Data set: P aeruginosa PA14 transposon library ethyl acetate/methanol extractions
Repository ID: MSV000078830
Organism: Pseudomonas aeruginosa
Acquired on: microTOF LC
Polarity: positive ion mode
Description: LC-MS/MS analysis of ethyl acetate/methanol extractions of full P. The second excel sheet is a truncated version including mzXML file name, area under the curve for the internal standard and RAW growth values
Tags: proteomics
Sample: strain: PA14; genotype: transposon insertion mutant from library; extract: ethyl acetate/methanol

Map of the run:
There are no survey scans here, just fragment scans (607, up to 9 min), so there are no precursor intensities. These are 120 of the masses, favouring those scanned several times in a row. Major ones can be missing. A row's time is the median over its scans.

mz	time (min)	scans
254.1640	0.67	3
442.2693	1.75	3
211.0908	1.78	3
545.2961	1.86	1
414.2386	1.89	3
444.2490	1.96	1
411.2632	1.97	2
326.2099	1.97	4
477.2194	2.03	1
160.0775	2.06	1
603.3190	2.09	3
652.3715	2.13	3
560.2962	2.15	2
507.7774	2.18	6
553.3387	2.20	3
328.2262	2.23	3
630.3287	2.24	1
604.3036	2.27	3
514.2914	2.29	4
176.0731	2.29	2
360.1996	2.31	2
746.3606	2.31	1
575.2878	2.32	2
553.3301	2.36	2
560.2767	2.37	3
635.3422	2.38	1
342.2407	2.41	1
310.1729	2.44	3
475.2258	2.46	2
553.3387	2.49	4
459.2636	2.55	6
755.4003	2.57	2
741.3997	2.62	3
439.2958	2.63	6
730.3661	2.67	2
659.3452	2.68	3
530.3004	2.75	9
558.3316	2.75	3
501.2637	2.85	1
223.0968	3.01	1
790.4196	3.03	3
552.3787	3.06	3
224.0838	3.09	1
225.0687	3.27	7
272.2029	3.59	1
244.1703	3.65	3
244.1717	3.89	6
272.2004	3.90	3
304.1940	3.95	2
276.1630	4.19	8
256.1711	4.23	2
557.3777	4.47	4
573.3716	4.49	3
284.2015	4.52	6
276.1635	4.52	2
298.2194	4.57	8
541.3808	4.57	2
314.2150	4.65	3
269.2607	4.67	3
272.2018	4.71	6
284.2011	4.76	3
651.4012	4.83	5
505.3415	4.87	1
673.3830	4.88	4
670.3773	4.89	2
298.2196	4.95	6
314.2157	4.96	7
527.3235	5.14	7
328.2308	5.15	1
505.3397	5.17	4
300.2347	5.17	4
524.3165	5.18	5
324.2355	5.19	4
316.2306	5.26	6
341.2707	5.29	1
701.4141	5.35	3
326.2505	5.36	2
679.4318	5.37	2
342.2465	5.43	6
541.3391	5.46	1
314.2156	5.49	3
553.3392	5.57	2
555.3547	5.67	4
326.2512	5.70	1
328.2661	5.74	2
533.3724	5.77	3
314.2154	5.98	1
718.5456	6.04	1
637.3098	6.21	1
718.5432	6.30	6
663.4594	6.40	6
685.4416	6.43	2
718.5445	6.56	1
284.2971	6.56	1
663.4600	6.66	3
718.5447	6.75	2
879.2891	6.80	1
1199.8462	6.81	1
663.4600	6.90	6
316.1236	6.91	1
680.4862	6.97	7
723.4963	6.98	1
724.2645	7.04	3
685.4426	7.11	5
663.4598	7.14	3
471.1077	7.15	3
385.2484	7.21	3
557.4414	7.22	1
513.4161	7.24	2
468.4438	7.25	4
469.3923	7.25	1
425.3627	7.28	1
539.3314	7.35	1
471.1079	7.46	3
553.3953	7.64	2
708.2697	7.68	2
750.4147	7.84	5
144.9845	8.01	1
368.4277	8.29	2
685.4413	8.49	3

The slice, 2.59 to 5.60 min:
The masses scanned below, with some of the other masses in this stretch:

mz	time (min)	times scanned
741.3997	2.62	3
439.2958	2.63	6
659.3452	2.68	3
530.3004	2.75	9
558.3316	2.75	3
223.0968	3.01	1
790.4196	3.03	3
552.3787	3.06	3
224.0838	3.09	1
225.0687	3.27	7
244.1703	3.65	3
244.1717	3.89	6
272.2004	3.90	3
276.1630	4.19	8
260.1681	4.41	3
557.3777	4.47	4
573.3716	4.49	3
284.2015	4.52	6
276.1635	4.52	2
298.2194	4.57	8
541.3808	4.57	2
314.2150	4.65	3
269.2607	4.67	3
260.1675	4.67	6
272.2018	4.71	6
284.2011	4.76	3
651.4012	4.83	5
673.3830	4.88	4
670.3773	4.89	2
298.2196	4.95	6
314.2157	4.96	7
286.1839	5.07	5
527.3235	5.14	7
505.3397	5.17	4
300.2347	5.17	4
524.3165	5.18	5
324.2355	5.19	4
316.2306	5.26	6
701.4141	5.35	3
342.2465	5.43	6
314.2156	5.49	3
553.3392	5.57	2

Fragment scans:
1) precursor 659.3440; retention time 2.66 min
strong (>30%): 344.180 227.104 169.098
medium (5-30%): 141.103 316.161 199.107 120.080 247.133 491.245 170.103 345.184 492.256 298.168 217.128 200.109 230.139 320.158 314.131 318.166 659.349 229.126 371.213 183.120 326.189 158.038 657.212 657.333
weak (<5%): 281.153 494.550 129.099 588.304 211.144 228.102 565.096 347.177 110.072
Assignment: Assigned product ions: 247.133 C15H19O3+, 217.128 C8H17N4O3+, 199.107 C9H15N2O3+, 169.098 C8H13N2O2+, 141.103 C7H13N2O+, 120.080 C8H10N+. Ion C32H47N6O9+, likely [M+H]+ of C32H46N6O9; structure open. Confidence 0.93.
Ranked candidates for C32H46N6O9 [M+H]+: CC(N)C(=O)N1CCCC1C(=O)NC(Cc1ccccc1)C(=O)N1CCCC1C(=O)NC(CCC(=O)O)C(=O)NC(C(=O)O)C(C)C (in silico) 0.22; not listed 0.78

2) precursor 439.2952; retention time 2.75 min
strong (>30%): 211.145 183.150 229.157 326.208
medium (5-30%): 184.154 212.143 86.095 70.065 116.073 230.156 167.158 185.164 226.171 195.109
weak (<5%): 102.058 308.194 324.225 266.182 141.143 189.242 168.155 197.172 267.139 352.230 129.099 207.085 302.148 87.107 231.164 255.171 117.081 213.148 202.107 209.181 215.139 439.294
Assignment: Fragments: 211.145 C11H19N2O2+, 183.150 C10H19N2O+. Ion C22H39N4O5+, likely [M+H]+ of C22H38N4O5; structure open. Confidence 0.94.
Ranked candidates for C22H38N4O5 [M+H]+: CC(C)CC(N)C(=O)N1CCCC1C(=O)N1CCCC1C(=O)NC(CC(C)C)C(=O)O 0.09; CCC(C)C(N)C(=O)N1CCCC1C(=O)N1CCCC1C(=O)NC(CC(C)C)C(=O)O (in silico) 0.07; CCC(C)C(NC(=O)C1CCCN1C(=O)C1CCCN1C(=O)C(N)CC(C)C)C(=O)O (in silico) 0.04; CCC(C)C(N)C(=O)N1CCCC1C(=O)N1CCCC1C(=O)NC(C(=O)O)C(C)CC (in silico) 0.04; not listed 0.76

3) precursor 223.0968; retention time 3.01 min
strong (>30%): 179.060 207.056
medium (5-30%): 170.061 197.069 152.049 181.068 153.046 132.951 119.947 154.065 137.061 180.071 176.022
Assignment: Fragment formulas: 179.060 C12H7N2+, 154.065 C11H8N+, 152.049 C11H6N+. Ion formula C13H11N4+; adduct and structure open. Confidence 0.98.
Ranked candidates for C13H10N4 [M+H]+: 1,10-phenanthroline-2-carboximidamide, N=C(N)c1ccc2ccc3cccnc3c2n1 0.44; N=C(N)c1cccc2nc3ccccc3nc12 (in silico) 0.04; N=C(N)c1ccc2nc3ccccc3nc2c1 (in silico) 0.04; not listed 0.48

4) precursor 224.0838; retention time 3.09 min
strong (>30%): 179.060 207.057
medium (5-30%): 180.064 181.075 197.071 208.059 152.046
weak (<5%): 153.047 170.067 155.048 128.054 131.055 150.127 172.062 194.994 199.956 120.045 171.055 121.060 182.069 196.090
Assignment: Fragment formulas: 207.057 C13H7N2O+, 197.071 C12H9N2O+, 181.075 C12H9N2+, 179.060 C12H7N2+. [M+H]+ of C13H9N3O: phenazine-1-carboxamide, NC(=O)c1cccc2nc3ccccc3nc12. Confidence 0.93. Likely class: Diazanaphthalenes.
Ranked candidates for C13H9N3O [M+H]+: phenazine-1-carboxamide, NC(=O)c1cccc2nc3ccccc3nc12 0.93; not listed 0.07

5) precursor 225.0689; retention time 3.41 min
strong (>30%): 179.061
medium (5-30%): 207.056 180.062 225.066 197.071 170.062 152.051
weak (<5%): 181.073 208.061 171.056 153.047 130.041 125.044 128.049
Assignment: Fragments: 207.056 C13H7N2O+, 179.061 C12H7N2+. [M+H]+ of C13H8N2O2: phenazine-1-carboxylic acid, O=C(O)c1cccc2nc3ccccc3nc12. Confidence 0.95. Likely class: Diazanaphthalenes.
Ranked candidates for C13H8N2O2 [M+H]+: phenazine-1-carboxylic acid, O=C(O)c1cccc2nc3ccccc3nc12 0.95; not listed 0.05

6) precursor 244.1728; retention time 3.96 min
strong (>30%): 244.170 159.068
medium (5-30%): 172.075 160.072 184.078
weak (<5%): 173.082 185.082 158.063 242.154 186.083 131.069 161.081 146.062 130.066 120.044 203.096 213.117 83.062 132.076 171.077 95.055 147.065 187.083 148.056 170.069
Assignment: [M+H]+ of C16H21NO: HHQ, CCCCCCCc1cc(=O)c2ccccc2[nH]1. Confidence 0.98.
Ranked candidates for C16H21NO [M+H]+: HHQ, CCCCCCCc1cc(=O)c2ccccc2[nH]1 0.98; not listed 0.02

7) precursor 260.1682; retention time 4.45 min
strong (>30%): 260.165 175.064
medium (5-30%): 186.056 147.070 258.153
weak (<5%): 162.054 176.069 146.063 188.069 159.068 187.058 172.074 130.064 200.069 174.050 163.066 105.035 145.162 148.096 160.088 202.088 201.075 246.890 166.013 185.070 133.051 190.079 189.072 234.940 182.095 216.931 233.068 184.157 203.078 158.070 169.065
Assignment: Fragment formulas: 188.069 C11H10NO2+, 172.074 C11H10NO+, 162.054 C9H8NO2+. Ion C16H22NO2+, likely [M+H]+ of C16H21NO2; structure open. Confidence 0.72.
Ranked candidates for C16H21NO2 [M+H]+: 2-heptyl-3-hydroxy-4(1H)-Quinolone, CCCCCCCc1nc2ccccc2c(O)c1O 0.23; not listed 0.77

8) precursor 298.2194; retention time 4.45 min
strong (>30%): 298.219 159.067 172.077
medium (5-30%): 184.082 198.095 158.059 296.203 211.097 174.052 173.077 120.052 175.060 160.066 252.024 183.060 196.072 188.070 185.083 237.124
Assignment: Ion C20H28NO+, likely [M+H]+ of C20H27NO; structure open. This scan alone may not settle the call. Confidence 0.78.
Ranked candidates for C20H27NO [M+H]+: CCCCC=CCCCCCc1cc(=O)c2ccccc2[nH]1 (in silico) 0.06; 3-ethyl-2-non-1-enyl-1H-quinolin-4-one, CCCCCCCC=Cc1[nH]c2ccccc2c(=O)c1CC 0.04; not listed 0.90

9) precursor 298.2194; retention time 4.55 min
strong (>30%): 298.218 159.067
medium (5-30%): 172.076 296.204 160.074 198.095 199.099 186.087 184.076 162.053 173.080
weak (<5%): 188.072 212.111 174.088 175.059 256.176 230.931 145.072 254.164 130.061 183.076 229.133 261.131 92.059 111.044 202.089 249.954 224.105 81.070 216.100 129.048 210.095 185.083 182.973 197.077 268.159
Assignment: Assigned ions: 184.076 C12H10NO+, 172.076 C11H10NO+, 81.070 C6H9+. [M+H]+ of C20H27NO; a weak lead is CCCCCCCCC=CCc1cc(=O)c2ccccc2[nH]1 or something close to it. Confidence 0.64.
Ranked candidates for C20H27NO [M+H]+: CCCCCCCCC=CCc1cc(=O)c2ccccc2[nH]1 0.50; 2-[(E)-dec-1-enyl]-1-methylquinolin-4-one, CCCCCCCCC=Cc1cc(=O)c2ccccc2n1C 0.06; 2-octyl-1-prop-1-enylquinolin-4-one, CC=Cn1c(CCCCCCCC)cc(=O)c2ccccc21 0.04; not listed 0.40

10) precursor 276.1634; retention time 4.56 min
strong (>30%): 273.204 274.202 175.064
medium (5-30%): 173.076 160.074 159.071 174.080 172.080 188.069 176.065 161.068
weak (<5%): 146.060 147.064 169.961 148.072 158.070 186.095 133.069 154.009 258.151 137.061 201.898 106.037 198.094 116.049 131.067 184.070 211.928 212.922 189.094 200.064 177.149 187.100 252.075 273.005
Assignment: Ion formula probably C16H22NO3+. This scan alone may not settle the call. Some main peaks are unassigned, so the spectrum may be mixed.

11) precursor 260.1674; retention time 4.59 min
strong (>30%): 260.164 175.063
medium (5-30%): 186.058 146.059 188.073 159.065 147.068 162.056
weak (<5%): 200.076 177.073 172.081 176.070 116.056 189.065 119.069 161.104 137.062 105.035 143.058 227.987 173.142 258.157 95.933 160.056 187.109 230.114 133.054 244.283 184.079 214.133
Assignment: Ion formula probably C16H22NO2+. This scan alone may not settle the call. Confidence 0.80.

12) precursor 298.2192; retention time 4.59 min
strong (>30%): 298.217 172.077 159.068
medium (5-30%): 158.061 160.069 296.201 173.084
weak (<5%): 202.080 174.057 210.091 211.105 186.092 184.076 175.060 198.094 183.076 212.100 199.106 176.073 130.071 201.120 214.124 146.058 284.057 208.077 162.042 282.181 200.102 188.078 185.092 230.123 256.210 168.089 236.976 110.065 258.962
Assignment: [M+H]+ of C20H27NO; a weak lead is CCCCCCCCC=CCc1cc(=O)c2ccccc2[nH]1 or something close to it. Confidence 0.64.
Ranked candidates for C20H27NO [M+H]+: CCCCCCCCC=CCc1cc(=O)c2ccccc2[nH]1 0.50; 2-[(E)-dec-1-enyl]-1-methylquinolin-4-one, CCCCCCCCC=Cc1cc(=O)c2ccccc2n1C 0.06; 2-octyl-1-prop-1-enylquinolin-4-one, CC=Cn1c(CCCCCCCC)cc(=O)c2ccccc21 0.04; not listed 0.40

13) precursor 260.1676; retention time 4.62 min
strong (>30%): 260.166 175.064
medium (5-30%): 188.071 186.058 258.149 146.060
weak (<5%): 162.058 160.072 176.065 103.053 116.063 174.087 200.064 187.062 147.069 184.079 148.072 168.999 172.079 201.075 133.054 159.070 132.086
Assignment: Peaks explained: 188.071 C11H10NO2+, 146.060 C9H8NO+, 103.053 C8H7+. Ion C16H22NO2+, likely [M+H]+ of C16H21NO2; structure open. Confidence 0.72.
Ranked candidates for C16H21NO2 [M+H]+: 2-heptyl-3-hydroxy-4(1H)-Quinolone, CCCCCCCc1nc2ccccc2c(O)c1O 0.23; not listed 0.77

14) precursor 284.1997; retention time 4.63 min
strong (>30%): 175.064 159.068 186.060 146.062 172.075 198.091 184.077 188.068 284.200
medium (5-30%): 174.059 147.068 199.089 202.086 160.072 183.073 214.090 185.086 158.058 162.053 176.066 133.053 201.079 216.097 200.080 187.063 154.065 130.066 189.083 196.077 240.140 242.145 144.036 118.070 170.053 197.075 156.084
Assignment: Reads as calcium adduct ion (CaC13H30N3O+). Confidence 0.91.

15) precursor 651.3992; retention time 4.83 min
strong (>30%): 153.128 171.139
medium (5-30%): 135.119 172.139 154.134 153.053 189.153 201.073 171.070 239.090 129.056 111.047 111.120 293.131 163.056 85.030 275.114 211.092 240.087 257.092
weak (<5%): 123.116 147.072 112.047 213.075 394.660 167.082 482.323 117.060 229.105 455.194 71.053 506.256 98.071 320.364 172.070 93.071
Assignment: Assigned product ions: 239.090 C12H15O5+, 171.139 C10H19O2+, 153.128 C10H17O+, 129.056 C6H9O3+. Ion C32H59O13+, likely [M+H]+ of C32H58O13; structure open. Confidence 0.96.
Ranked candidates for C32H58O13 [M+H]+: Rha-Rha-C10-C10, CCCCCCCC(CC(=O)O)OC(=O)CC(CCCCCCC)OC1OC(C)C(O)C(O)C1OC1OC(C)C(O)C(O)C1O 0.49; CCCCCCCC(CC(=O)O)OC(=O)CC(CCCCCCC)OC1OC(C)C(O)C(OC2OC(C)C(O)C(O)C2O)C1O 0.10; not listed 0.41

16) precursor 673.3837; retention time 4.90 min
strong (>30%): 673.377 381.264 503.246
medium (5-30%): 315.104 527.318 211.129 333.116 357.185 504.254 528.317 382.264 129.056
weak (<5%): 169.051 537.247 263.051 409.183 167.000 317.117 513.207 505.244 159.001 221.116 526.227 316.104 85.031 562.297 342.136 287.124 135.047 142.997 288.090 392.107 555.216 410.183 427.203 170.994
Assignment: Appears at about the same time as scan 15, and the two masses fit one molecule, C32H58O13, as [M+H]+ there and [M+Na]+ here. Neutral losses: C6H10O4 to 527.318. Fragment formulas: 211.129 C10H20NaO3+, 129.056 C6H9O3+. [M+Na]+ of C32H58O13; a weak lead is Rha-Rha-C10-C10, CCCCCCCC(CC(=O)O)OC(=O)CC(CCCCCCC)OC1OC(C)C(O)C(O)C1OC1OC(C)C(O)C(O)C1O or something close to it. Confidence 0.64.

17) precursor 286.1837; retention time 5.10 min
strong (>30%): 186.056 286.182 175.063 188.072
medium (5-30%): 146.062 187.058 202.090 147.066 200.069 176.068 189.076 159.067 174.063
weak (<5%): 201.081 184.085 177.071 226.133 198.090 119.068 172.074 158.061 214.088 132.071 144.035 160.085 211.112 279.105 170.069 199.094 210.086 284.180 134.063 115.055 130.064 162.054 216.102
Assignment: Assigned ions: 200.069 C12H10NO2+, 188.072 C11H10NO2+, 186.056 C11H8NO2+. Ion C18H24NO2+, likely [M+H]+ of C18H23NO2; structure open. Confidence 0.94.

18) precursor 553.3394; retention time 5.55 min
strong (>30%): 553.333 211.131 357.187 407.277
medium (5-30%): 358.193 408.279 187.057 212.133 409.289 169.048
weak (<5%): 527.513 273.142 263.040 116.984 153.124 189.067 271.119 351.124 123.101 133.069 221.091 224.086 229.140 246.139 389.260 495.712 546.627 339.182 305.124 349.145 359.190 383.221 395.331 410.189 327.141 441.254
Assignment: Peaks explained: 409.289 C22H42NaO5+, 187.057 C6H12NaO5+, 153.124 C8H18NaO+. Ion C28H50NaO9+, likely [M+Na]+ of C28H50O9; structure open. Confidence 0.97. Likely class: Fatty Acyls.
Ranked candidates for C28H50O9 [M+Na]+: CCCCCCC=CCC(CC(=O)OC(CCCCCCC)CC(=O)O)OC1OC(C)C(O)C(O)C1O 0.12; CCCCCCCC=CC(CC(=O)O)OC(=O)CC(CCCCCCC)OC1OC(C)C(O)C(O)C1O (in silico) 0.11; not listed 0.77

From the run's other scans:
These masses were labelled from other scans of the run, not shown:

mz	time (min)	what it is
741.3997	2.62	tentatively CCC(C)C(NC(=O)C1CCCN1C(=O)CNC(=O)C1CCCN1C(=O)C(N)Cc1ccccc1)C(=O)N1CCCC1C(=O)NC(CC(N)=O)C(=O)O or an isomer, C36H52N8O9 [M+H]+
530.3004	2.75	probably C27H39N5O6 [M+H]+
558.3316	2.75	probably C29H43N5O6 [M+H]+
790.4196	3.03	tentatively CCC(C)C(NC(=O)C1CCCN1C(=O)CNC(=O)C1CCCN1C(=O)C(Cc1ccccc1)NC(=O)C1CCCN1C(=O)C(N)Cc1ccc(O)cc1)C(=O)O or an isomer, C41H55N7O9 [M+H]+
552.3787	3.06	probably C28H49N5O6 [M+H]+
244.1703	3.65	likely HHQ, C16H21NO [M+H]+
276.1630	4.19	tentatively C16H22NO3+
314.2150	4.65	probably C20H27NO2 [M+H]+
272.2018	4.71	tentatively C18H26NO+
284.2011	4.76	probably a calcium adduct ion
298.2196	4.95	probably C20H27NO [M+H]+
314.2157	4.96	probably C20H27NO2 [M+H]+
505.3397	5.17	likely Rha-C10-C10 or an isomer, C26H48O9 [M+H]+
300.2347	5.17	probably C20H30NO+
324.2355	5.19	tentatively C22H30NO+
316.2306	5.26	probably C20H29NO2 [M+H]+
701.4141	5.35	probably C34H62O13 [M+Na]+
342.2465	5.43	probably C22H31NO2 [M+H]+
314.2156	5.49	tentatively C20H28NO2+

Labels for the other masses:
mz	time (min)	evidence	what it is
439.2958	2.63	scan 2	probably C22H38N4O5 [M+H]+
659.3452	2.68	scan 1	probably C32H46N6O9 [M+H]+
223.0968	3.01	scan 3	C13H11N4+
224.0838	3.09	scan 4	phenazine-1-carboxamide, C13H9N3O [M+H]+
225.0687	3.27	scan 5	phenazine-1-carboxylic acid, C13H8N2O2 [M+H]+
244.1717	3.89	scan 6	HHQ, C16H21NO [M+H]+
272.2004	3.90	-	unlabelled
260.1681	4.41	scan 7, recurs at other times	probably C16H21NO2 [M+H]+ (perhaps background, or a peak's tail)
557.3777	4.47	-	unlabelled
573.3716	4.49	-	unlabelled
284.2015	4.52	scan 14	probably a calcium adduct ion
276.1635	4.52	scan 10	tentatively C16H22NO3+ (the spectrum may be mixed)
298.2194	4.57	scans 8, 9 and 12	tentatively CCCCCCCCC=CCc1cc(=O)c2ccccc2[nH]1 or an isomer, C20H27NO [M+H]+
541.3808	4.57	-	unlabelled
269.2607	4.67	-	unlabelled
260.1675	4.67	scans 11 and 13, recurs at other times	probably C16H21NO2 [M+H]+ (perhaps background, or a peak's tail)
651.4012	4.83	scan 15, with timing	probably [M+H]+ of the molecule that gives 673.3830 (tentatively Rha-Rha-C10-C10 or an isomer)
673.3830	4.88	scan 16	tentatively Rha-Rha-C10-C10 or an isomer, C32H58O13 [M+Na]+
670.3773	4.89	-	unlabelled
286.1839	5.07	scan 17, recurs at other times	probably C18H23NO2 [M+H]+ (perhaps background, or a peak's tail)
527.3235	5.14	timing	probably [M+Na]+ of the molecule that gives 505.3397 (likely Rha-C10-C10 or an isomer)
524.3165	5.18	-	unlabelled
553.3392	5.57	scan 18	probably C28H50O9 [M+Na]+

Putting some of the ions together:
- At 4.88 min, 2 masses probably come from one molecule, tentatively Rha-Rha-C10-C10 or an isomer (C32H58O13): 673.3830 [M+Na]+ and 651.4012 [M+H]+.
- At 5.17 min, 2 masses probably come from one molecule, likely Rha-C10-C10 or an isomer (C26H48O9): 505.3397 [M+H]+ and 527.3235 [M+Na]+.